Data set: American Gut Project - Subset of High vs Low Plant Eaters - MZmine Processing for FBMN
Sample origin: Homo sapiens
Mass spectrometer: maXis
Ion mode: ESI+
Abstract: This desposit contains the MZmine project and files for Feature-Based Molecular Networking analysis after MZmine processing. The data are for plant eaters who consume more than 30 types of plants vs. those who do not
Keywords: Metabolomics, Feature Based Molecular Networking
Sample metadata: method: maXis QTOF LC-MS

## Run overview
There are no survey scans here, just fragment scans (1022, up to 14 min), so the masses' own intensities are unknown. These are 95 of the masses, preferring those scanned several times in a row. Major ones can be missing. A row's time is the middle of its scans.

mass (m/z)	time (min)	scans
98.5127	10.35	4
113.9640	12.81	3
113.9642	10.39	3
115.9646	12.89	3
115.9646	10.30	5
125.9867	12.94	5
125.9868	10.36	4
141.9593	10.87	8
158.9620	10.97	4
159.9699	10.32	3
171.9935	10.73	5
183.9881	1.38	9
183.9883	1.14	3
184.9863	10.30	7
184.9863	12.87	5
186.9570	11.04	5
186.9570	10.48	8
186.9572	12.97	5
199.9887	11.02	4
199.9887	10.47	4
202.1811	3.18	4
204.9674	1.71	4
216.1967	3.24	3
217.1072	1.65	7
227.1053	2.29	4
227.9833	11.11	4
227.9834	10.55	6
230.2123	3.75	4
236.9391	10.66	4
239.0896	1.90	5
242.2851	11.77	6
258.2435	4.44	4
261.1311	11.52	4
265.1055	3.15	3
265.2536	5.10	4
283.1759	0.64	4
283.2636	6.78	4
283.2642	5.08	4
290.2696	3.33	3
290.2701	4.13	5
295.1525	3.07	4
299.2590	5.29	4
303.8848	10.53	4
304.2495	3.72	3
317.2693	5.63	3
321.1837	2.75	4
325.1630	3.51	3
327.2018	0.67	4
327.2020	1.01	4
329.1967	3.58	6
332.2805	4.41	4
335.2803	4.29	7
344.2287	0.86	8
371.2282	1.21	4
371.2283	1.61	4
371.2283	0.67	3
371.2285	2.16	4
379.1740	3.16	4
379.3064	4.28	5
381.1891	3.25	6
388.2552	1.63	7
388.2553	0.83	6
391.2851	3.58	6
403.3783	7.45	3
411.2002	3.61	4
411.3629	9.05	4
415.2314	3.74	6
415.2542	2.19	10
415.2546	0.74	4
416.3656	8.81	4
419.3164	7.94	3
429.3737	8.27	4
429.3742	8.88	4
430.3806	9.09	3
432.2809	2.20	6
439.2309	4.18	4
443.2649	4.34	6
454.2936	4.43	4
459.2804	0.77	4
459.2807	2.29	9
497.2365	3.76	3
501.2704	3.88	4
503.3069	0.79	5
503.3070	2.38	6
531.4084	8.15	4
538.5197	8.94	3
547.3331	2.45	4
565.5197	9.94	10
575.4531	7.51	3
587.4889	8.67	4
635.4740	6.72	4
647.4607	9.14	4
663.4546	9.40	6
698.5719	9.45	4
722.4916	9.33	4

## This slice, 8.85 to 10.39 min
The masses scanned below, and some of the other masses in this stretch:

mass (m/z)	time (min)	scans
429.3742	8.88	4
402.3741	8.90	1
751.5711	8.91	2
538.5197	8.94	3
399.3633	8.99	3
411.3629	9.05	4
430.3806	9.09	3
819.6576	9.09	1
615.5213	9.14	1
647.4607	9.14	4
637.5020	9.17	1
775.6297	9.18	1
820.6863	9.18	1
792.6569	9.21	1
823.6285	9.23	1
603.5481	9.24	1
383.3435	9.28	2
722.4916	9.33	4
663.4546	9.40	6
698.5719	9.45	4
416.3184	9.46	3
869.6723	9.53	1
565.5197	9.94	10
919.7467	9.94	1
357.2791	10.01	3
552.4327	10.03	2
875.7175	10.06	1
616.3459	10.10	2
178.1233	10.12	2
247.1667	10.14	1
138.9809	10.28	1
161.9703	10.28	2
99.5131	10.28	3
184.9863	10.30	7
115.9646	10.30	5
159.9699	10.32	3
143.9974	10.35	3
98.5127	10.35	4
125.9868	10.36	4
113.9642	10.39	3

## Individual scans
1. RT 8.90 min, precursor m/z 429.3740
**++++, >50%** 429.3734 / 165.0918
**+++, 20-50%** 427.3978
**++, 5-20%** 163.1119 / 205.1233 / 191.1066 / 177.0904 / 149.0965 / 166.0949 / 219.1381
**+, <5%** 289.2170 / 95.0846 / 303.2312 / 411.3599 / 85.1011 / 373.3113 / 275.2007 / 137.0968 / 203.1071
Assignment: The ion is C29H49O2+. (p = 0.99). Likely class: Prenol lipids.
Chance of each structure: 12% Cc1c(C)c2c(c(C)c1O)C=CC(C)(CCCC(C)CCCC(C)CCCC(C)C)O2 as [M+H]+; 9% Tocopherylquinone, CC1=C(C)C(=O)C(CCC(C)(O)CCCC(C)CCCC(C)CCCC(C)C)=C(C)C1=O as [M+H-H2O]+; 4% Cc1c(C)c2c(c(C)c1O)CCC(C)(CCCC(C)CCCC(C)CCCC(C)(C)O)O2 as [M+H-H2O]+; 3% 13-hydroxy-alpha-tocopherol, Cc1c(C)c2c(c(C)c1O)CCC(C)(CCCC(C)CCCC(C)CCCC(C)CO)O2 as [M+H-H2O]+; 72% not listed
Peaks: 85.1011 C6H13+; 137.0968 C9H13O+; 149.0965 C10H13O+; 163.1119 C11H15O+; 165.0918 C10H13O2+; 191.1066 C12H15O2+; 203.1071 C13H15O2+; 205.1233 C13H17O2+; 219.1381 C14H19O2+; 275.2007 C18H27O2+; 289.2170 C19H29O2+; 373.3113 C25H41O2+ (loss of C4H8); 429.3734 C29H49O2+ (precursor)

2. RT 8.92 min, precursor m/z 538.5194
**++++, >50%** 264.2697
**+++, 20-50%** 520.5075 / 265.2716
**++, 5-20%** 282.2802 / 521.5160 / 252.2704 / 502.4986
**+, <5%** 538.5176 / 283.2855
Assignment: The fragments point to ceramide: Cer 18:1;O2/16:0, C34H67NO3, [M+H]+. Double-bond positions are not determined.
Peaks: 252.2704 C17H34N+; 264.2697 C18H34N+; 282.2802 C18H36NO+; 502.4986 C34H64NO+ (loss of 2 H2O); 538.5176 C34H68NO3+ (precursor)

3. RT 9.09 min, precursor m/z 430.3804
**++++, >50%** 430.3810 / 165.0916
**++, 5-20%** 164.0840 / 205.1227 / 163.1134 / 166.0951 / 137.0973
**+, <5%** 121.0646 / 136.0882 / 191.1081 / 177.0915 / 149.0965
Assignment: Tentative: alpha-Tocopherol (C29H50O2, [M]+), c12c(C)c(C)c(O)c(C)c1CCC(C)(CCCC(C)CCCC(C)CCCC(C)C)O2, or a close isomer. Chain isomers are possible.
Peaks: 163.1134 C11H15O+; 165.0916 C10H13O2+; 205.1227 C13H17O2+; 430.3810 C29H50O2+ (precursor)

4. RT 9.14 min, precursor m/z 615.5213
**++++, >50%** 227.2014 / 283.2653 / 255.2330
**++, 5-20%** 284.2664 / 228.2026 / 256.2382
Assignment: Best ion formula, uncertain: C36H71O7+. (p = 0.60).
Chance of each structure for C36H70O7 [M+H]+: 43% CCCCCCCCCCCCCCCC(=O)OCCOCCOCCOCCOC(=O)CCCCCCCCCCC; 57% not listed
Peaks: 227.2014 C14H27O2+; 255.2330 C16H31O2+; 283.2653 C18H35O2+

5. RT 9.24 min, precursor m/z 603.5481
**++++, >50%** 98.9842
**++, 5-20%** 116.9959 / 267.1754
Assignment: The ion is C36H76O4P+. (p = 0.98). Likely class: Organic phosphoric acids and derivatives.
Peaks: 98.9842 H4O4P+

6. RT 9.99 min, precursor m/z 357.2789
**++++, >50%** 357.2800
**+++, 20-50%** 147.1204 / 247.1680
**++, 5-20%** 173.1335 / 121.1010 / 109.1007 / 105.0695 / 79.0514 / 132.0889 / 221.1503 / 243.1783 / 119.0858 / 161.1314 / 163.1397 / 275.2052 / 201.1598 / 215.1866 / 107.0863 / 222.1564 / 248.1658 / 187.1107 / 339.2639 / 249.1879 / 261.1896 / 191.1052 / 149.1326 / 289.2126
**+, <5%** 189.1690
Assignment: Best ion formula, uncertain: C24H37O2+.

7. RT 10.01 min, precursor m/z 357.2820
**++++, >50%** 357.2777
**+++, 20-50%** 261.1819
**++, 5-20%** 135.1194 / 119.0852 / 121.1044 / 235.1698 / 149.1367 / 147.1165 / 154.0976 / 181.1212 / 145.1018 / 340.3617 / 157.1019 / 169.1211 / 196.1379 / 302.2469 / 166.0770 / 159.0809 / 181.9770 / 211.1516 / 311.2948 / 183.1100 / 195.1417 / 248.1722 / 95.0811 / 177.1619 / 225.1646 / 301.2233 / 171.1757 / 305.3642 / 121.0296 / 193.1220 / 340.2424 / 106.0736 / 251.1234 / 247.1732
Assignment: Small ions: 171.1757 C11H23O+, 157.1019 C12H13+, 154.0976 C7H12N3O+, 145.1018 C11H13+, 119.0852 C9H11+. No formula scored well. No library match.

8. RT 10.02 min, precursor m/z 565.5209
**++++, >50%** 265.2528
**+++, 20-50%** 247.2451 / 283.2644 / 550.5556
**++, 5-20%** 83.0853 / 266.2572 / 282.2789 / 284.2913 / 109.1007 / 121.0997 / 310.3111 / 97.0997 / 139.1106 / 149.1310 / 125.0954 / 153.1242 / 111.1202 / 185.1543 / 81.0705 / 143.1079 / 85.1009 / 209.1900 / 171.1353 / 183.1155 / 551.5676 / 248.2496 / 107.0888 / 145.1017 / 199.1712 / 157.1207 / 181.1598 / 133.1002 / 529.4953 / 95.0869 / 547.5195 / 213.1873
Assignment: The ion is C36H69O4+. This scan alone may not settle the call.

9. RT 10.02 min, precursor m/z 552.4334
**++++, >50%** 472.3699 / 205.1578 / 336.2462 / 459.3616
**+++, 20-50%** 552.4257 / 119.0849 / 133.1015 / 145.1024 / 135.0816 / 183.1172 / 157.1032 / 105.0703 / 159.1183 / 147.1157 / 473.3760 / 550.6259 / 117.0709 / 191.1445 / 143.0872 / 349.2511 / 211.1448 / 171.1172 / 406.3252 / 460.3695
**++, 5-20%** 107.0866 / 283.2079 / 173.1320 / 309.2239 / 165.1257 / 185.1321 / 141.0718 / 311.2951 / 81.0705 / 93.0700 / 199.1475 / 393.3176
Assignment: Small ions: 171.1172 C13H15+, 159.1183 C12H15+, 145.1024 C11H13+, 135.0816 C9H11O+, 133.1015 C10H13+, 117.0709 C9H9+, 107.0866 C8H11+, 105.0703 C8H9+, 93.0700 C7H9+, 81.0705 C6H9+. No formula scored well. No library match.

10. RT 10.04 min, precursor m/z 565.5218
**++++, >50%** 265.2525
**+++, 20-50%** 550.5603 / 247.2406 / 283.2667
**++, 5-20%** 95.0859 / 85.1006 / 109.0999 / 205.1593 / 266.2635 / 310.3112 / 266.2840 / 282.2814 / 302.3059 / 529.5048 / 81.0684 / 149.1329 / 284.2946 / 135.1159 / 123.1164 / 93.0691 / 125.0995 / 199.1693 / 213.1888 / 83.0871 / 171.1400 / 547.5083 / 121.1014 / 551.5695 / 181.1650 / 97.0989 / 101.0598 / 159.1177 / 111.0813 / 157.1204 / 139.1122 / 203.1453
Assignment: The ion is C36H69O4+. This scan alone may not settle the call.

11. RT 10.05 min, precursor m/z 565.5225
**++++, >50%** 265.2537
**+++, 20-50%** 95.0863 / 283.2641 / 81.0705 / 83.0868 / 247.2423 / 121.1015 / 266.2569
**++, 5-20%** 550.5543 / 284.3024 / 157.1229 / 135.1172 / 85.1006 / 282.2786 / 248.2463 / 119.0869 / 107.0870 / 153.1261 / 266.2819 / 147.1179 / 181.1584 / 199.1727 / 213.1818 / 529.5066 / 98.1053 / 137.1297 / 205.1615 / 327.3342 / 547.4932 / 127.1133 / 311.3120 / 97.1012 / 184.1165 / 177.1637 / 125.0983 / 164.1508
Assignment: The ion is C36H69O4+. (p = 0.90). Likely class: Fatty Acyls. This scan alone may not settle the call.
Peaks: 81.0705 C6H9+; 83.0868 C6H11+; 85.1006 C6H13+; 95.0863 C7H11+; 97.1012 C7H13+; 119.0869 C9H11+; 121.1015 C9H13+; 135.1172 C10H15+; 147.1179 C11H15+; 157.1229 C9H17O2+; 177.1637 C13H21+; 181.1584 C12H21O+; 247.2423 C18H31+; 265.2537 C18H33O+; 283.2641 C18H35O2+

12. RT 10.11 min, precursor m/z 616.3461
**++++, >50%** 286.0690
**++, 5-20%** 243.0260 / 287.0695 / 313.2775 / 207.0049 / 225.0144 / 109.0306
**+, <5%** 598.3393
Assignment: Likely formula C27H54NO12P ([M+H]+, ion C27H55NO12P+). (p = 0.76). Likely class: Glycerophospholipids.
Peaks: 207.0049 C6H8O6P+; 243.0260 C6H12O8P+; 286.0690 C8H17NO8P+; 598.3393 C27H53NO11P+ (loss of H2O)

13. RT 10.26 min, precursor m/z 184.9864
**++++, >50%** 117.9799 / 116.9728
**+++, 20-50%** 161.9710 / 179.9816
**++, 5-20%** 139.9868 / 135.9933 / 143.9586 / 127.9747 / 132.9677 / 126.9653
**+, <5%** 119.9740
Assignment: Likely inorganic or metal-containing ion. (p = 0.80)

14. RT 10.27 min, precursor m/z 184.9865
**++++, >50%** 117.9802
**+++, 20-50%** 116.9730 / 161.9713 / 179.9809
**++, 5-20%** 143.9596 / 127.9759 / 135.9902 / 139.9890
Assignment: Likely inorganic or metal-containing ion. (p = 0.80)

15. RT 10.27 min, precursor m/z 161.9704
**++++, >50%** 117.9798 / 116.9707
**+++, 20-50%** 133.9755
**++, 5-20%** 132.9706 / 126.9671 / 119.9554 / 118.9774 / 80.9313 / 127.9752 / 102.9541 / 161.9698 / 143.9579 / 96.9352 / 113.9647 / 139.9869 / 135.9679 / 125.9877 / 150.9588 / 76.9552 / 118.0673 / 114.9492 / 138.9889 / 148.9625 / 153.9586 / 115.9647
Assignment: Likely inorganic or metal-containing ion. (p = 0.80)

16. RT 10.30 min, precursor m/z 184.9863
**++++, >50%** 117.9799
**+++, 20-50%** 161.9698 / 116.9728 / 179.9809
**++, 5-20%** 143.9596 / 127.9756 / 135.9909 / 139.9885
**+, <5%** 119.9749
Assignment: Likely inorganic or metal-containing ion. (p = 0.80)

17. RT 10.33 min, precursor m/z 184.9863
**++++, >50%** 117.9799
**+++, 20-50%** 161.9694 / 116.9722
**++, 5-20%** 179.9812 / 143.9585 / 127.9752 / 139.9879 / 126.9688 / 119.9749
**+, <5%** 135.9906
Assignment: Likely inorganic or metal-containing ion. (p = 0.80)

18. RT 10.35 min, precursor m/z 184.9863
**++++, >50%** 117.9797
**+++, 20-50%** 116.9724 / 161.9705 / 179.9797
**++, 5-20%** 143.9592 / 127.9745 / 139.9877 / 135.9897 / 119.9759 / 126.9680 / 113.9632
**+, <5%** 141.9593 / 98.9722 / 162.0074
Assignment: Likely inorganic or metal-containing ion. (p = 0.80)

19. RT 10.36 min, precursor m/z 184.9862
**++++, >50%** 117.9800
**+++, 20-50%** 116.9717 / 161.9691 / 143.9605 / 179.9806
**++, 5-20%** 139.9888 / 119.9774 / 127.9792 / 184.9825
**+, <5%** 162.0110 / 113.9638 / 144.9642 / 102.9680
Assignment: Likely inorganic or metal-containing ion. (p = 0.80)

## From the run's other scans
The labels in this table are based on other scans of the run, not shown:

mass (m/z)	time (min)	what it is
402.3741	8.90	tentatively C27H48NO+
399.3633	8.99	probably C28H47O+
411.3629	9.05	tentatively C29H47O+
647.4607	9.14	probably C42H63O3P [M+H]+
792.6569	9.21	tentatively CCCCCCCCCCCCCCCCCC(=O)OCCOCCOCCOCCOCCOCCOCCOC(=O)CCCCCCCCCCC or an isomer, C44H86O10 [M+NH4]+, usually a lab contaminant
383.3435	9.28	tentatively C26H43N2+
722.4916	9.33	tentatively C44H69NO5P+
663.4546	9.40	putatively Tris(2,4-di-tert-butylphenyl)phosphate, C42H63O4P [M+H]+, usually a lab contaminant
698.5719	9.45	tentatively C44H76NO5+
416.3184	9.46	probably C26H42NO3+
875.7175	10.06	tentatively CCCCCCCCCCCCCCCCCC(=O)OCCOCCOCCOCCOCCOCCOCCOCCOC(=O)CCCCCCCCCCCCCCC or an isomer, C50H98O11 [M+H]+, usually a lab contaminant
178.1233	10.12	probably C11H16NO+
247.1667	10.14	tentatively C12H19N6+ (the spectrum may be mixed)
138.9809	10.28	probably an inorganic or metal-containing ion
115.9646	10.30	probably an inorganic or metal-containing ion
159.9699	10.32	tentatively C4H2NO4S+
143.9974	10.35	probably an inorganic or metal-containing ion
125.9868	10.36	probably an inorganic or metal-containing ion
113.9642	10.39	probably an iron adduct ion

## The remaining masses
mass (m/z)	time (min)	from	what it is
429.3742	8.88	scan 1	C29H49O2+
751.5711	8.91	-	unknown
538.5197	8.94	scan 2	Cer 18:1;O2/16:0, C34H67NO3 [M+H]+
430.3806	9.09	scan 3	tentatively alpha-Tocopherol or an isomer, C29H50O2 [M]+
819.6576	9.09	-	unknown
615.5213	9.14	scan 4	tentatively C36H71O7+
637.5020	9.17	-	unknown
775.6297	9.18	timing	probably [M+H]+ of the molecule that gives 792.6569 (C44H86O10), usually a lab contaminant
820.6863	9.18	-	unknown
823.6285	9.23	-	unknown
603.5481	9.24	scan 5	C36H76O4P+
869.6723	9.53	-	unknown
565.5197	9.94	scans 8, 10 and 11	probably C36H69O4+
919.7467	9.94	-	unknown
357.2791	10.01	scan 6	tentatively C24H37O2+
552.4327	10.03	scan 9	unknown
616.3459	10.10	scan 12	probably C27H54NO12P [M+H]+
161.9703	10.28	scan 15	probably an inorganic or metal-containing ion
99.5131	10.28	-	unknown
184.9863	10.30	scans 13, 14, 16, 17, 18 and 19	probably an inorganic or metal-containing ion
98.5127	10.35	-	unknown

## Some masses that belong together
- At 9.21 min, 2 masses probably come from one molecule, tentatively CCCCCCCCCCCCCCCCCC(=O)OCCOCCOCCOCCOCCOCCOCCOC(=O)CCCCCCCCCCC or an isomer (C44H86O10), usually a lab contaminant: 792.6569 [M+NH4]+ and 775.6297 [M+H]+.